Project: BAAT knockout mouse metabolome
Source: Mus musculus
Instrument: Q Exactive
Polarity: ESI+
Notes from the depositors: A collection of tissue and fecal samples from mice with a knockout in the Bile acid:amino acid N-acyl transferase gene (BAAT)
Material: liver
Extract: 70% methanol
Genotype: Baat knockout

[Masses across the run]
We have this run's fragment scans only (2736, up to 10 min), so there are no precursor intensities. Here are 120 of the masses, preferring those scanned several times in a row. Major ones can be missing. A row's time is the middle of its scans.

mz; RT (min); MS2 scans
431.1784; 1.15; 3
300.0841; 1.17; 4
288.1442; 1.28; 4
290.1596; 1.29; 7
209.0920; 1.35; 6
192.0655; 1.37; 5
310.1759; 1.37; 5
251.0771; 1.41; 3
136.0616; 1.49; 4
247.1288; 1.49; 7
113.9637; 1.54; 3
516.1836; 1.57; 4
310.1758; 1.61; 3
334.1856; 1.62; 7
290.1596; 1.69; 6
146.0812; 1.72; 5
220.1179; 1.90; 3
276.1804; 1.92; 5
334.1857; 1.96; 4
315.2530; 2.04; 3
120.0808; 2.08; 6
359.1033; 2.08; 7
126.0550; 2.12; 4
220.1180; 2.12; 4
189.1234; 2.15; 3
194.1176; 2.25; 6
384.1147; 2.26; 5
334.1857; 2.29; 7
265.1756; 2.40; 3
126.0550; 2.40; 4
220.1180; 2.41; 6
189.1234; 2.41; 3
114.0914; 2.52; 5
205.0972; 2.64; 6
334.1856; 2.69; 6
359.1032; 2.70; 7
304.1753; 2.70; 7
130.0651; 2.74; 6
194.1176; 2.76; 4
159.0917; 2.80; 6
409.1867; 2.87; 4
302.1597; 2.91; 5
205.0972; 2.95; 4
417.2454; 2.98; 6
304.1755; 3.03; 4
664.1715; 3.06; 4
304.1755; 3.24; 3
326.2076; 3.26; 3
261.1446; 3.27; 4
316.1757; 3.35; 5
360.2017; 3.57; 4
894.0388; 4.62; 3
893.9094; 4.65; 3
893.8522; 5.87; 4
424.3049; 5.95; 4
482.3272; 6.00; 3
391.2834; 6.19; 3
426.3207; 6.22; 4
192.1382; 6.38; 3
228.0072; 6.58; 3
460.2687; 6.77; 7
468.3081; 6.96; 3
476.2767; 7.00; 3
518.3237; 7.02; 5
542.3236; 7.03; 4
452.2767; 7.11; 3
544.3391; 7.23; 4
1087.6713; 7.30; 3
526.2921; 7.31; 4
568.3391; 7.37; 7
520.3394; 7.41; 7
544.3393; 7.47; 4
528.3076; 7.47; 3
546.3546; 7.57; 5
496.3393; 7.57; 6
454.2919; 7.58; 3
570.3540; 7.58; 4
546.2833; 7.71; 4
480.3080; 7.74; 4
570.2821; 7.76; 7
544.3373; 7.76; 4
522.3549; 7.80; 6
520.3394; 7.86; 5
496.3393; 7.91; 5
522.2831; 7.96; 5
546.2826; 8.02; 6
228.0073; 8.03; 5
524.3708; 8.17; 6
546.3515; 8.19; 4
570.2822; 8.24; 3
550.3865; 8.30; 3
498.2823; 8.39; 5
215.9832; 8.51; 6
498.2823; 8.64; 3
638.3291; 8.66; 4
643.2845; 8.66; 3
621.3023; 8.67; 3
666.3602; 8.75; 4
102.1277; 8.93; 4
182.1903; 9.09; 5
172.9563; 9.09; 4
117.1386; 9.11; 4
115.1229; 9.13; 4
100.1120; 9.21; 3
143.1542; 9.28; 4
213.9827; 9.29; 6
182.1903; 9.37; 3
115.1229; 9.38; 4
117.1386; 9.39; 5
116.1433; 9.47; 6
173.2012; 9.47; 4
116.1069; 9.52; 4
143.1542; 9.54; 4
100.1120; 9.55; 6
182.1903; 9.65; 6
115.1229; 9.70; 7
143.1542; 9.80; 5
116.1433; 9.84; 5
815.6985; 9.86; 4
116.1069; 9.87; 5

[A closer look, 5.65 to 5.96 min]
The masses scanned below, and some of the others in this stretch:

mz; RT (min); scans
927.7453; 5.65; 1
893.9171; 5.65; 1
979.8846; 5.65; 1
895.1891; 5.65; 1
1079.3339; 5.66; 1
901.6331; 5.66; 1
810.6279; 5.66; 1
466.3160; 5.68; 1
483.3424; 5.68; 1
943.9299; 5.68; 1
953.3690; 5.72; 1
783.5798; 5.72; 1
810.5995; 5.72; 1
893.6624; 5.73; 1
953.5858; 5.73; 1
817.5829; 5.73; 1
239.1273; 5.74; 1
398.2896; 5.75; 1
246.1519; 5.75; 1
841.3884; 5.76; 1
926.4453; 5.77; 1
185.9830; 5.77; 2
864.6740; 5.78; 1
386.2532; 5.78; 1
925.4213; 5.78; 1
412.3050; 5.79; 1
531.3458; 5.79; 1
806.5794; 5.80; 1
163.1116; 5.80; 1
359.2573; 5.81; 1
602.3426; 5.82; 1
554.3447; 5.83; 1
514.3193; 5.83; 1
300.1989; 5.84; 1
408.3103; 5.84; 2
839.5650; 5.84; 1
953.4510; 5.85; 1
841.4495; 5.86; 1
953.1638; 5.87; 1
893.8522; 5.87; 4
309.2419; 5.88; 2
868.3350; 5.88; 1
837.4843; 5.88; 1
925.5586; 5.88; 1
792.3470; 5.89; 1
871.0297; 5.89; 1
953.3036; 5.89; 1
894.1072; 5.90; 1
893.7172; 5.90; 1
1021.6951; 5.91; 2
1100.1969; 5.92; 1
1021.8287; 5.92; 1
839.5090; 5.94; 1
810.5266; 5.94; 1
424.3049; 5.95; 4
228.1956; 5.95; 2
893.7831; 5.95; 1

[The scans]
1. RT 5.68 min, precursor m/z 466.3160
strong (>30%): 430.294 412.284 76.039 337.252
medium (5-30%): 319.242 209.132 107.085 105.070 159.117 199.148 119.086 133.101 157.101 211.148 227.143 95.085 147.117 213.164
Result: Neutral formula C26H43NO6 ([M+H]+); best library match glycocholic acid, SMILES CC(CCC(=O)NCC(=O)O)C1CCC2C3C(O)CC4CC(O)CCC4(C)C3CC(O)C12C. Belongs to Steroids and steroid derivatives.
Peak assignments: 430.294 = C26H40NO4+ (2 H2O lost) | 412.284 = C26H38NO3+ (3 H2O lost) | 337.252 = C24H33O+ | 319.242 = C24H31+ | 227.143 = C16H19O+ | 213.164 = C16H21+ | 211.148 = C16H19+ | 209.132 = C16H17+ | 199.148 = C15H19+ | 159.117 = C12H15+ | 157.101 = C12H13+ | 147.117 = C11H15+ | 133.101 = C10H13+ | 119.086 = C9H11+ | 107.085 = C8H11+ | 105.070 = C8H9+ | 95.085 = C7H11+ | 76.039 = C2H6NO2+

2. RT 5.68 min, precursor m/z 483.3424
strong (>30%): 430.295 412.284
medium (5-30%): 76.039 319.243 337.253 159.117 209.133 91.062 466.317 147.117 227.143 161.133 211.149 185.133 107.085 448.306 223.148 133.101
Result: Comes out with scan 1, and the two masses fit one molecule, C26H43NO6, as [M+H]+ there and [M+NH4]+ here. Tentatively glycocholic acid, CC(CCC(=O)NCC(=O)O)C1CCC2C3C(O)CC4CC(O)CCC4(C)C3CC(O)C12C (C26H43NO6, [M+NH4]+). (p = 0.68). Likely class: Steroids and steroid derivatives.
Candidates for C26H43NO6 [M+NH4]+, with the chance of each: glycocholic acid, CC(CCC(=O)NCC(=O)O)C1CCC2C3C(O)CC4CC(O)CCC4(C)C3CC(O)C12C 0.68 | glycohyocholic acid, CC(CCC(=O)NCC(=O)O)C1CCC2C3C(O)C(O)C4CC(O)CCC4(C)C3CCC12C 0.06 | CC(CCC(=O)NCC(=O)O)C1CCC2C3(O)CCC4CC(O)CCC4(C)C3CC(O)C12C 0.03 | other 0.23
Peak assignments: 466.317 = C26H44NO6+ (NH3 lost) | 448.306 = C26H42NO5+ (H2O + NH3 lost) | 430.295 = C26H40NO4+ (2 H2O + NH3 lost) | 412.284 = C26H38NO3+ | 337.253 = C24H33O+ | 319.243 = C24H31+ | 227.143 = C16H19O+ | 223.148 = C17H19+ | 211.149 = C16H19+ | 209.133 = C16H17+ | 185.133 = C14H17+ | 161.133 = C12H17+ | 159.117 = C12H15+ | 147.117 = C11H15+ | 133.101 = C10H13+ | 107.085 = C8H11+ | 76.039 = C2H6NO2+

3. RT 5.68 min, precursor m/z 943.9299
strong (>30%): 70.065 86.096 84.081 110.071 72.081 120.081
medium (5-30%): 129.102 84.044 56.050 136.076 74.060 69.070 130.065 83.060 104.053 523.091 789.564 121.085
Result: Small ions: 130.065 C9H8N+, 110.071 C5H8N3+, 86.096 C5H12N+, 84.081 C5H10N+, 84.044 C4H6NO+, 83.060 C4H7N2+, 74.060 C3H8NO+, 72.081 C4H10N+, 70.065 C4H8N+, 69.070 C5H9+, 56.050 C3H6N+.

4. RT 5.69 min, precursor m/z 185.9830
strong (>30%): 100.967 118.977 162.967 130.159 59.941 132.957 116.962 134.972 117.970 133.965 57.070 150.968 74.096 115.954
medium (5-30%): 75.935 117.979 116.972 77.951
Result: Likely inorganic or metal-containing ion. (p = 0.80)

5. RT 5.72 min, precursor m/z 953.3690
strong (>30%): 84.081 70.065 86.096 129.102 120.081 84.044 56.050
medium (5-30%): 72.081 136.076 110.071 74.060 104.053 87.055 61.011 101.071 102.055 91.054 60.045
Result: Small ions: 136.076 C8H10NO+, 110.071 C5H8N3+, 102.055 C4H8NO2+, 101.071 C4H9N2O+, 91.054 C7H7+, 87.055 C3H7N2O+, 86.096 C5H12N+, 84.081 C5H10N+, 84.044 C4H6NO+, 74.060 C3H8NO+, 72.081 C4H10N+, 70.065 C4H8N+, 60.045 C2H6NO+, 56.050 C3H6N+.

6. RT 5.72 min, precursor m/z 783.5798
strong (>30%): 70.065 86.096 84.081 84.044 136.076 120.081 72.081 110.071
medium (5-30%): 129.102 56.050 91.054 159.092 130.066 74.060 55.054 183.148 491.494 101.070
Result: Small ions: 159.092 C10H11N2+, 136.076 C8H10NO+, 130.066 C9H8N+, 110.071 C5H8N3+, 101.070 C4H9N2O+, 91.054 C7H7+, 86.096 C5H12N+, 84.081 C5H10N+, 84.044 C4H6NO+, 74.060 C3H8NO+, 72.081 C4H10N+, 70.065 C4H8N+, 56.050 C3H6N+, 55.054 C4H7+.

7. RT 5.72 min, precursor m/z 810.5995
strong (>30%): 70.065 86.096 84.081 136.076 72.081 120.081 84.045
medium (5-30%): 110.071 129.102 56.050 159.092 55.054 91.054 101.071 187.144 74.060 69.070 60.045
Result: Probably PC 36:1, C44H86NO8P, as [M+Na]+. This ion alone may not settle the call. (p = 0.85).
Peak assignments: 136.076 = C8H10NO+ | 91.054 = C7H7+ | 86.096 = C5H12N+ | 84.081 = C5H10N+ | 84.045 = C4H6NO+ | 74.060 = C3H8NO+ | 72.081 = C4H10N+ | 70.065 = C4H8N+ | 69.070 = C5H9+ | 60.045 = C2H6NO+ | 56.050 = C3H6N+ | 55.054 = C4H7+

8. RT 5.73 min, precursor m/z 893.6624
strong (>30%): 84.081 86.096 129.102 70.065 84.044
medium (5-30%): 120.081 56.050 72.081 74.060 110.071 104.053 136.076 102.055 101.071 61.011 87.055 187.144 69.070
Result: Best ion formula, uncertain: C52H90N2NaO8+. This ion alone may not settle the call. (p = 0.65).
Peak assignments: 187.144 = C9H19N2O2+ | 136.076 = C8H10NO+ | 102.055 = C4H8NO2+ | 101.071 = C4H9N2O+ | 87.055 = C3H7N2O+ | 86.096 = C5H12N+ | 84.081 = C5H10N+ | 84.044 = C4H6NO+ | 74.060 = C3H8NO+ | 72.081 = C4H10N+ | 70.065 = C4H8N+ | 69.070 = C5H9+ | 56.050 = C3H6N+

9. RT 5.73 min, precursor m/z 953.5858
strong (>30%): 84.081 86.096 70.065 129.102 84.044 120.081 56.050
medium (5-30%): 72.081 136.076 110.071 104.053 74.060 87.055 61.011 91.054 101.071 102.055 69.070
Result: Small ions: 136.076 C8H10NO+, 110.071 C5H8N3+, 102.055 C4H8NO2+, 101.071 C4H9N2O+, 91.054 C7H7+, 87.055 C3H7N2O+, 86.096 C5H12N+, 84.081 C5H10N+, 84.044 C4H6NO+, 74.060 C3H8NO+, 72.081 C4H10N+, 70.065 C4H8N+, 69.070 C5H9+, 56.050 C3H6N+.

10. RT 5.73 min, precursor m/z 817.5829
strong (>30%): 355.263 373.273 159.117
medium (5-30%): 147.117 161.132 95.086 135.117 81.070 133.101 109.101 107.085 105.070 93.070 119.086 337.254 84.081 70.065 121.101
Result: Small ions: 161.132 C12H17+, 159.117 C12H15+, 147.117 C11H15+, 135.117 C10H15+, 133.101 C10H13+, 121.101 C9H13+, 119.086 C9H11+, 109.101 C8H13+, 107.085 C8H11+, 105.070 C8H9+, 95.086 C7H11+, 93.070 C7H9+, 84.081 C5H10N+, 81.070 C6H9+, 70.065 C4H8N+.

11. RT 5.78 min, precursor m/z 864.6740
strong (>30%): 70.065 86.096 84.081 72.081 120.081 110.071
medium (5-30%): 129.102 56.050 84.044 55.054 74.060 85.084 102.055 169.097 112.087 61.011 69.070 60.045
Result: Small ions: 112.087 C5H10N3+, 110.071 C5H8N3+, 102.055 C4H8NO2+, 86.096 C5H12N+, 84.081 C5H10N+, 84.044 C4H6NO+, 74.060 C3H8NO+, 72.081 C4H10N+, 70.065 C4H8N+, 69.070 C5H9+, 60.045 C2H6NO+, 56.050 C3H6N+, 55.054 C4H7+.

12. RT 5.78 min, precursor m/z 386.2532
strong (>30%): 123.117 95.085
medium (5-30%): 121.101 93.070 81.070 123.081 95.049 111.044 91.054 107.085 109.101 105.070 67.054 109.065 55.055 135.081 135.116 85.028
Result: Likely formula C20H32O6 ([M+NH4]+, ion C20H36NO6+). (p = 0.98).
Peak assignments: 135.116 = C10H15+ | 135.081 = C9H11O+ | 123.117 = C9H15+ | 123.081 = C8H11O+ | 121.101 = C9H13+ | 111.044 = C6H7O2+ | 109.101 = C8H13+ | 109.065 = C7H9O+ | 107.085 = C8H11+ | 105.070 = C8H9+ | 95.085 = C7H11+ | 95.049 = C6H7O+ | 93.070 = C7H9+ | 91.054 = C7H7+ | 85.028 = C4H5O2+ | 81.070 = C6H9+ | 67.054 = C5H7+ | 55.055 = C4H7+

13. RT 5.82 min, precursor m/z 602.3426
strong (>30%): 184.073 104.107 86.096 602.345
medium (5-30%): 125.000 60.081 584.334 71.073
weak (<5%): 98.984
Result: Probably PC 22:4;O, C30H52NO9P, as [M+H]+. (p = 0.76).
Peak assignments: 602.345 = C30H53NO9P+ (precursor) | 584.334 = C30H51NO8P+ (H2O lost) | 184.073 = C5H15NO4P+ | 125.000 = C2H6O4P+ | 104.107 = C5H14NO+ | 86.096 = C5H12N+ | 60.081 = C3H10N+

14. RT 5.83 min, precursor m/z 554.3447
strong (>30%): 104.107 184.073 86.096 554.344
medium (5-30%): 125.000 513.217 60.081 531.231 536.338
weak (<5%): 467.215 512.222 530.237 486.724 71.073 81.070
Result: A weak lead: PC 18:0;O, C26H52NO9P, [M+H]+. (p = 0.92).
Peak assignments: 554.344 = C26H53NO9P+ (precursor) | 184.073 = C5H15NO4P+ | 125.000 = C2H6O4P+ | 104.107 = C5H14NO+ | 86.096 = C5H12N+ | 60.081 = C3H10N+

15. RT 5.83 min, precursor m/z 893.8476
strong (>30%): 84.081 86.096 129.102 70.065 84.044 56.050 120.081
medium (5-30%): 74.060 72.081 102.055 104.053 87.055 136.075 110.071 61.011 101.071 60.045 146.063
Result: Small ions: 110.071 C5H8N3+, 102.055 C4H8NO2+, 101.071 C4H9N2O+, 87.055 C3H7N2O+, 86.096 C5H12N+, 84.081 C5H10N+, 84.044 C4H6NO+, 74.060 C3H8NO+, 72.081 C4H10N+, 70.065 C4H8N+, 60.045 C2H6NO+, 56.050 C3H6N+.

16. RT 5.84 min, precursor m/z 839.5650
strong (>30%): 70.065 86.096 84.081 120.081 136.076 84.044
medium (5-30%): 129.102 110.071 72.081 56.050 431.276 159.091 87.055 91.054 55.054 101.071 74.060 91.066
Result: Small ions: 159.091 C10H11N2+, 136.076 C8H10NO+, 110.071 C5H8N3+, 101.071 C4H9N2O+, 91.054 C7H7+, 87.055 C3H7N2O+, 86.096 C5H12N+, 84.081 C5H10N+, 84.044 C4H6NO+, 74.060 C3H8NO+, 72.081 C4H10N+, 70.065 C4H8N+, 56.050 C3H6N+, 55.054 C4H7+.

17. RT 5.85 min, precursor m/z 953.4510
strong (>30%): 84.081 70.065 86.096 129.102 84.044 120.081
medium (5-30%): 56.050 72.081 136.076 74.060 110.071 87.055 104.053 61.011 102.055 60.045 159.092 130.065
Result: Small ions: 159.092 C10H11N2+, 136.076 C8H10NO+, 130.065 C9H8N+, 110.071 C5H8N3+, 102.055 C4H8NO2+, 87.055 C3H7N2O+, 86.096 C5H12N+, 84.081 C5H10N+, 84.044 C4H6NO+, 74.060 C3H8NO+, 72.081 C4H10N+, 70.065 C4H8N+, 60.045 C2H6NO+, 56.050 C3H6N+.

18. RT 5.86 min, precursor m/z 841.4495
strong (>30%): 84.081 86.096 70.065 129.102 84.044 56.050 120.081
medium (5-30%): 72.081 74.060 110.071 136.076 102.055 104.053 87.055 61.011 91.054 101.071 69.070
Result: Small ions: 136.076 C8H10NO+, 110.071 C5H8N3+, 102.055 C4H8NO2+, 101.071 C4H9N2O+, 91.054 C7H7+, 87.055 C3H7N2O+, 86.096 C5H12N+, 84.081 C5H10N+, 84.044 C4H6NO+, 74.060 C3H8NO+, 72.081 C4H10N+, 70.065 C4H8N+, 69.070 C5H9+, 56.050 C3H6N+.

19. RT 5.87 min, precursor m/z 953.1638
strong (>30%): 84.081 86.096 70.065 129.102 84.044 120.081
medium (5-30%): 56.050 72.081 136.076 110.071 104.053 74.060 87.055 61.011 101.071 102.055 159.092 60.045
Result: Small ions: 159.092 C10H11N2+, 136.076 C8H10NO+, 110.071 C5H8N3+, 102.055 C4H8NO2+, 101.071 C4H9N2O+, 87.055 C3H7N2O+, 86.096 C5H12N+, 84.081 C5H10N+, 84.044 C4H6NO+, 74.060 C3H8NO+, 72.081 C4H10N+, 70.065 C4H8N+, 60.045 C2H6NO+, 56.050 C3H6N+.

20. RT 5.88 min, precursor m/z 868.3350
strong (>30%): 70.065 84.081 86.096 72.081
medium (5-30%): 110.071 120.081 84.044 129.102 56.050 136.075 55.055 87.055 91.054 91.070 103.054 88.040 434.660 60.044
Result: Small ions: 136.075 C8H10NO+, 110.071 C5H8N3+, 103.054 C8H7+, 91.054 C7H7+, 88.040 C3H6NO2+, 87.055 C3H7N2O+, 86.096 C5H12N+, 84.081 C5H10N+, 84.044 C4H6NO+, 72.081 C4H10N+, 70.065 C4H8N+, 60.044 C2H6NO+, 56.050 C3H6N+, 55.055 C4H7+.

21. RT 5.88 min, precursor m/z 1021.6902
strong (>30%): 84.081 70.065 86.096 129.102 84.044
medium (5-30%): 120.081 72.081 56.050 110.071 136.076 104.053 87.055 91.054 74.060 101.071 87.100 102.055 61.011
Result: Best ion formula, uncertain: C54H98N2NaO14+. This ion alone may not settle the call. (p = 0.57).
Peak assignments: 136.076 = C8H10NO+ | 102.055 = C4H8NO2+ | 101.071 = C4H9N2O+ | 91.054 = C7H7+ | 87.055 = C3H7N2O+ | 86.096 = C5H12N+ | 84.081 = C5H10N+ | 84.044 = C4H6NO+ | 74.060 = C3H8NO+ | 72.081 = C4H10N+ | 70.065 = C4H8N+ | 56.050 = C3H6N+

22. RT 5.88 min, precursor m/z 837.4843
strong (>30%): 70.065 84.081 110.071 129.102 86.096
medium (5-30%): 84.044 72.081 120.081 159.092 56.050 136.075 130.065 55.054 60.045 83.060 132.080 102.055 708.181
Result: Small ions: 159.092 C10H11N2+, 132.080 C9H10N+, 130.065 C9H8N+, 110.071 C5H8N3+, 102.055 C4H8NO2+, 86.096 C5H12N+, 84.081 C5H10N+, 84.044 C4H6NO+, 83.060 C4H7N2+, 72.081 C4H10N+, 70.065 C4H8N+, 60.045 C2H6NO+, 56.050 C3H6N+, 55.054 C4H7+.

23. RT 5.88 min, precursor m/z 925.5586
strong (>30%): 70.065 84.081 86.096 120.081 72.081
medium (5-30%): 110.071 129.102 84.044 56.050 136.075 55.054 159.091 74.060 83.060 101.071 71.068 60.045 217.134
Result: Small ions: 159.091 C10H11N2+, 136.075 C8H10NO+, 110.071 C5H8N3+, 101.071 C4H9N2O+, 86.096 C5H12N+, 84.081 C5H10N+, 84.044 C4H6NO+, 83.060 C4H7N2+, 74.060 C3H8NO+, 72.081 C4H10N+, 70.065 C4H8N+, 60.045 C2H6NO+, 56.050 C3H6N+, 55.054 C4H7+.

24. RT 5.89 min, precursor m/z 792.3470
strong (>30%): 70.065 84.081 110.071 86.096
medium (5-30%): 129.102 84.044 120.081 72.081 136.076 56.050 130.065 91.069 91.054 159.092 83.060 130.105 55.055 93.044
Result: Small ions: 159.092 C10H11N2+, 136.076 C8H10NO+, 130.065 C9H8N+, 110.071 C5H8N3+, 93.044 C5H5N2+, 91.054 C7H7+, 86.096 C5H12N+, 84.081 C5H10N+, 84.044 C4H6NO+, 83.060 C4H7N2+, 72.081 C4H10N+, 70.065 C4H8N+, 56.050 C3H6N+, 55.055 C4H7+.

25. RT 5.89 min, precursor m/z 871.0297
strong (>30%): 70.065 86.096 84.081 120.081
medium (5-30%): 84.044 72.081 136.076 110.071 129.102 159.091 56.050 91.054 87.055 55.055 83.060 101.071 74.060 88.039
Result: Small ions: 159.091 C10H11N2+, 136.076 C8H10NO+, 110.071 C5H8N3+, 101.071 C4H9N2O+, 91.054 C7H7+, 88.039 C3H6NO2+, 87.055 C3H7N2O+, 86.096 C5H12N+, 84.081 C5H10N+, 84.044 C4H6NO+, 83.060 C4H7N2+, 74.060 C3H8NO+, 72.081 C4H10N+, 70.065 C4H8N+, 56.050 C3H6N+, 55.055 C4H7+.

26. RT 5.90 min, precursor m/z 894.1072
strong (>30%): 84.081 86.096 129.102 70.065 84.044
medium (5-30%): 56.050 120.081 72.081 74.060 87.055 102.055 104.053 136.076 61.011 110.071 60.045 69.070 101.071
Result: Small ions: 136.076 C8H10NO+, 110.071 C5H8N3+, 102.055 C4H8NO2+, 101.071 C4H9N2O+, 87.055 C3H7N2O+, 86.096 C5H12N+, 84.081 C5H10N+, 84.044 C4H6NO+, 74.060 C3H8NO+, 72.081 C4H10N+, 70.065 C4H8N+, 69.070 C5H9+, 60.045 C2H6NO+, 56.050 C3H6N+.

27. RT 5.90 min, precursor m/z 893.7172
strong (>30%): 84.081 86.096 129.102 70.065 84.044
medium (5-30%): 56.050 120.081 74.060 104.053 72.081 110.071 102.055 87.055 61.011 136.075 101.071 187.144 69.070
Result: Small ions: 136.075 C8H10NO+, 110.071 C5H8N3+, 102.055 C4H8NO2+, 101.071 C4H9N2O+, 87.055 C3H7N2O+, 86.096 C5H12N+, 84.081 C5H10N+, 84.044 C4H6NO+, 74.060 C3H8NO+, 72.081 C4H10N+, 70.065 C4H8N+, 69.070 C5H9+, 56.050 C3H6N+.

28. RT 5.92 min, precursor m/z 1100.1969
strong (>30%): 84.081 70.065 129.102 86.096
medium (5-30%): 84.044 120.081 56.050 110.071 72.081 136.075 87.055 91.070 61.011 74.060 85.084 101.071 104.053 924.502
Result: Small ions: 136.075 C8H10NO+, 110.071 C5H8N3+, 101.071 C4H9N2O+, 87.055 C3H7N2O+, 86.096 C5H12N+, 84.081 C5H10N+, 84.044 C4H6NO+, 74.060 C3H8NO+, 72.081 C4H10N+, 70.065 C4H8N+, 56.050 C3H6N+.

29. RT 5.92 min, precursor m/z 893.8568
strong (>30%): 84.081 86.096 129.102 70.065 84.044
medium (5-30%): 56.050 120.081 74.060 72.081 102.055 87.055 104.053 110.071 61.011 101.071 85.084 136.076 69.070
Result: Small ions: 136.076 C8H10NO+, 110.071 C5H8N3+, 102.055 C4H8NO2+, 101.071 C4H9N2O+, 87.055 C3H7N2O+, 86.096 C5H12N+, 84.081 C5H10N+, 84.044 C4H6NO+, 74.060 C3H8NO+, 72.081 C4H10N+, 70.065 C4H8N+, 69.070 C5H9+, 56.050 C3H6N+.

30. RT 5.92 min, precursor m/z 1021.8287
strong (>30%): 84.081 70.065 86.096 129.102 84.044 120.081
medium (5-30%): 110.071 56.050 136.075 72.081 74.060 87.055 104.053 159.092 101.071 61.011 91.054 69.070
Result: Small ions: 159.092 C10H11N2+, 110.071 C5H8N3+, 101.071 C4H9N2O+, 91.054 C7H7+, 87.055 C3H7N2O+, 86.096 C5H12N+, 84.081 C5H10N+, 84.044 C4H6NO+, 74.060 C3H8NO+, 72.081 C4H10N+, 70.065 C4H8N+, 69.070 C5H9+, 56.050 C3H6N+.

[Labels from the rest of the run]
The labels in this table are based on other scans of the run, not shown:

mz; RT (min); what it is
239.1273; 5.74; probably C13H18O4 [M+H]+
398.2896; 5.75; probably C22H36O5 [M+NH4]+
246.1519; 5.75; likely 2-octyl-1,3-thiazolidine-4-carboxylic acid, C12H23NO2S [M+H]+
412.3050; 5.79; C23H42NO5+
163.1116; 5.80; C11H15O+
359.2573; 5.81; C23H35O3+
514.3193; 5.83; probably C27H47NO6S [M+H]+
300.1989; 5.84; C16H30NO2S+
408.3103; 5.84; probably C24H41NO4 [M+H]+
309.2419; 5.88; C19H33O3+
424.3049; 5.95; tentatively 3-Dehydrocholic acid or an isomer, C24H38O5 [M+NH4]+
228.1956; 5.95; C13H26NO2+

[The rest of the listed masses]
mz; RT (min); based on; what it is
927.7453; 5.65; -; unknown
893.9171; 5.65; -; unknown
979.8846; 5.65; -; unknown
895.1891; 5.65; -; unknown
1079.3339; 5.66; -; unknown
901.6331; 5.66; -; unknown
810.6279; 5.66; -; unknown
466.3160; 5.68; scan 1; putatively glycocholic acid, C26H43NO6 [M+H]+
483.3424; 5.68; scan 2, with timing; probably [M+NH4]+ of the molecule that gives 466.3160 (putatively glycocholic acid)
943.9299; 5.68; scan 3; unknown
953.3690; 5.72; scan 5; unknown
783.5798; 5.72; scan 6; unknown
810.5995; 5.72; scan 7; likely PC 36:1, C44H86NO8P [M+Na]+
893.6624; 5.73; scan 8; tentatively C52H90N2NaO8+
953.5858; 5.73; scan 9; unknown
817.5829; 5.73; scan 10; unknown
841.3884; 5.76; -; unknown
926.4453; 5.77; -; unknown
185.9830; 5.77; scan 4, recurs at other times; probably an inorganic or metal-containing ion (perhaps background, or a peak's tail)
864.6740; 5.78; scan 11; unknown
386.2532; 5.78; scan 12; probably C20H32O6 [M+NH4]+
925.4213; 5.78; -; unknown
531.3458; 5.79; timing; probably [M+NH4]+ of the molecule that gives 514.3193 (C27H47NO6S)
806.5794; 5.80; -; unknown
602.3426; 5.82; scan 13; likely PC 22:4;O, C30H52NO9P [M+H]+
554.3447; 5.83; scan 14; tentatively PC 18:0;O, C26H52NO9P [M+H]+
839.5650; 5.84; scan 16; unknown
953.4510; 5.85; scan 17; unknown
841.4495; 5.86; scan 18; unknown
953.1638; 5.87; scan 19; unknown
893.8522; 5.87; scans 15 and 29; unknown
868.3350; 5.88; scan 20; unknown
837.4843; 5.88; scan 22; unknown
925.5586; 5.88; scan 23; unknown
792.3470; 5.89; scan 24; unknown
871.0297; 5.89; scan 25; unknown
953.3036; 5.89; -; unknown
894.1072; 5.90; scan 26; unknown
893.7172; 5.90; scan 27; unknown
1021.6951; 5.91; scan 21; tentatively C54H98N2NaO14+
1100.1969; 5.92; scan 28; unknown
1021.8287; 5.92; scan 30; unknown
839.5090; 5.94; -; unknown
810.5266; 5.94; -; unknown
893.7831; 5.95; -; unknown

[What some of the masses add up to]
- At 5.68 min, 2 masses probably come from one molecule, putatively glycocholic acid (C26H43NO6): 466.3160 [M+H]+ and 483.3424 [M+NH4]+.
- At 5.83 min, 2 masses probably come from one molecule, C27H47NO6S: 514.3193 [M+H]+ and 531.3458 [M+NH4]+.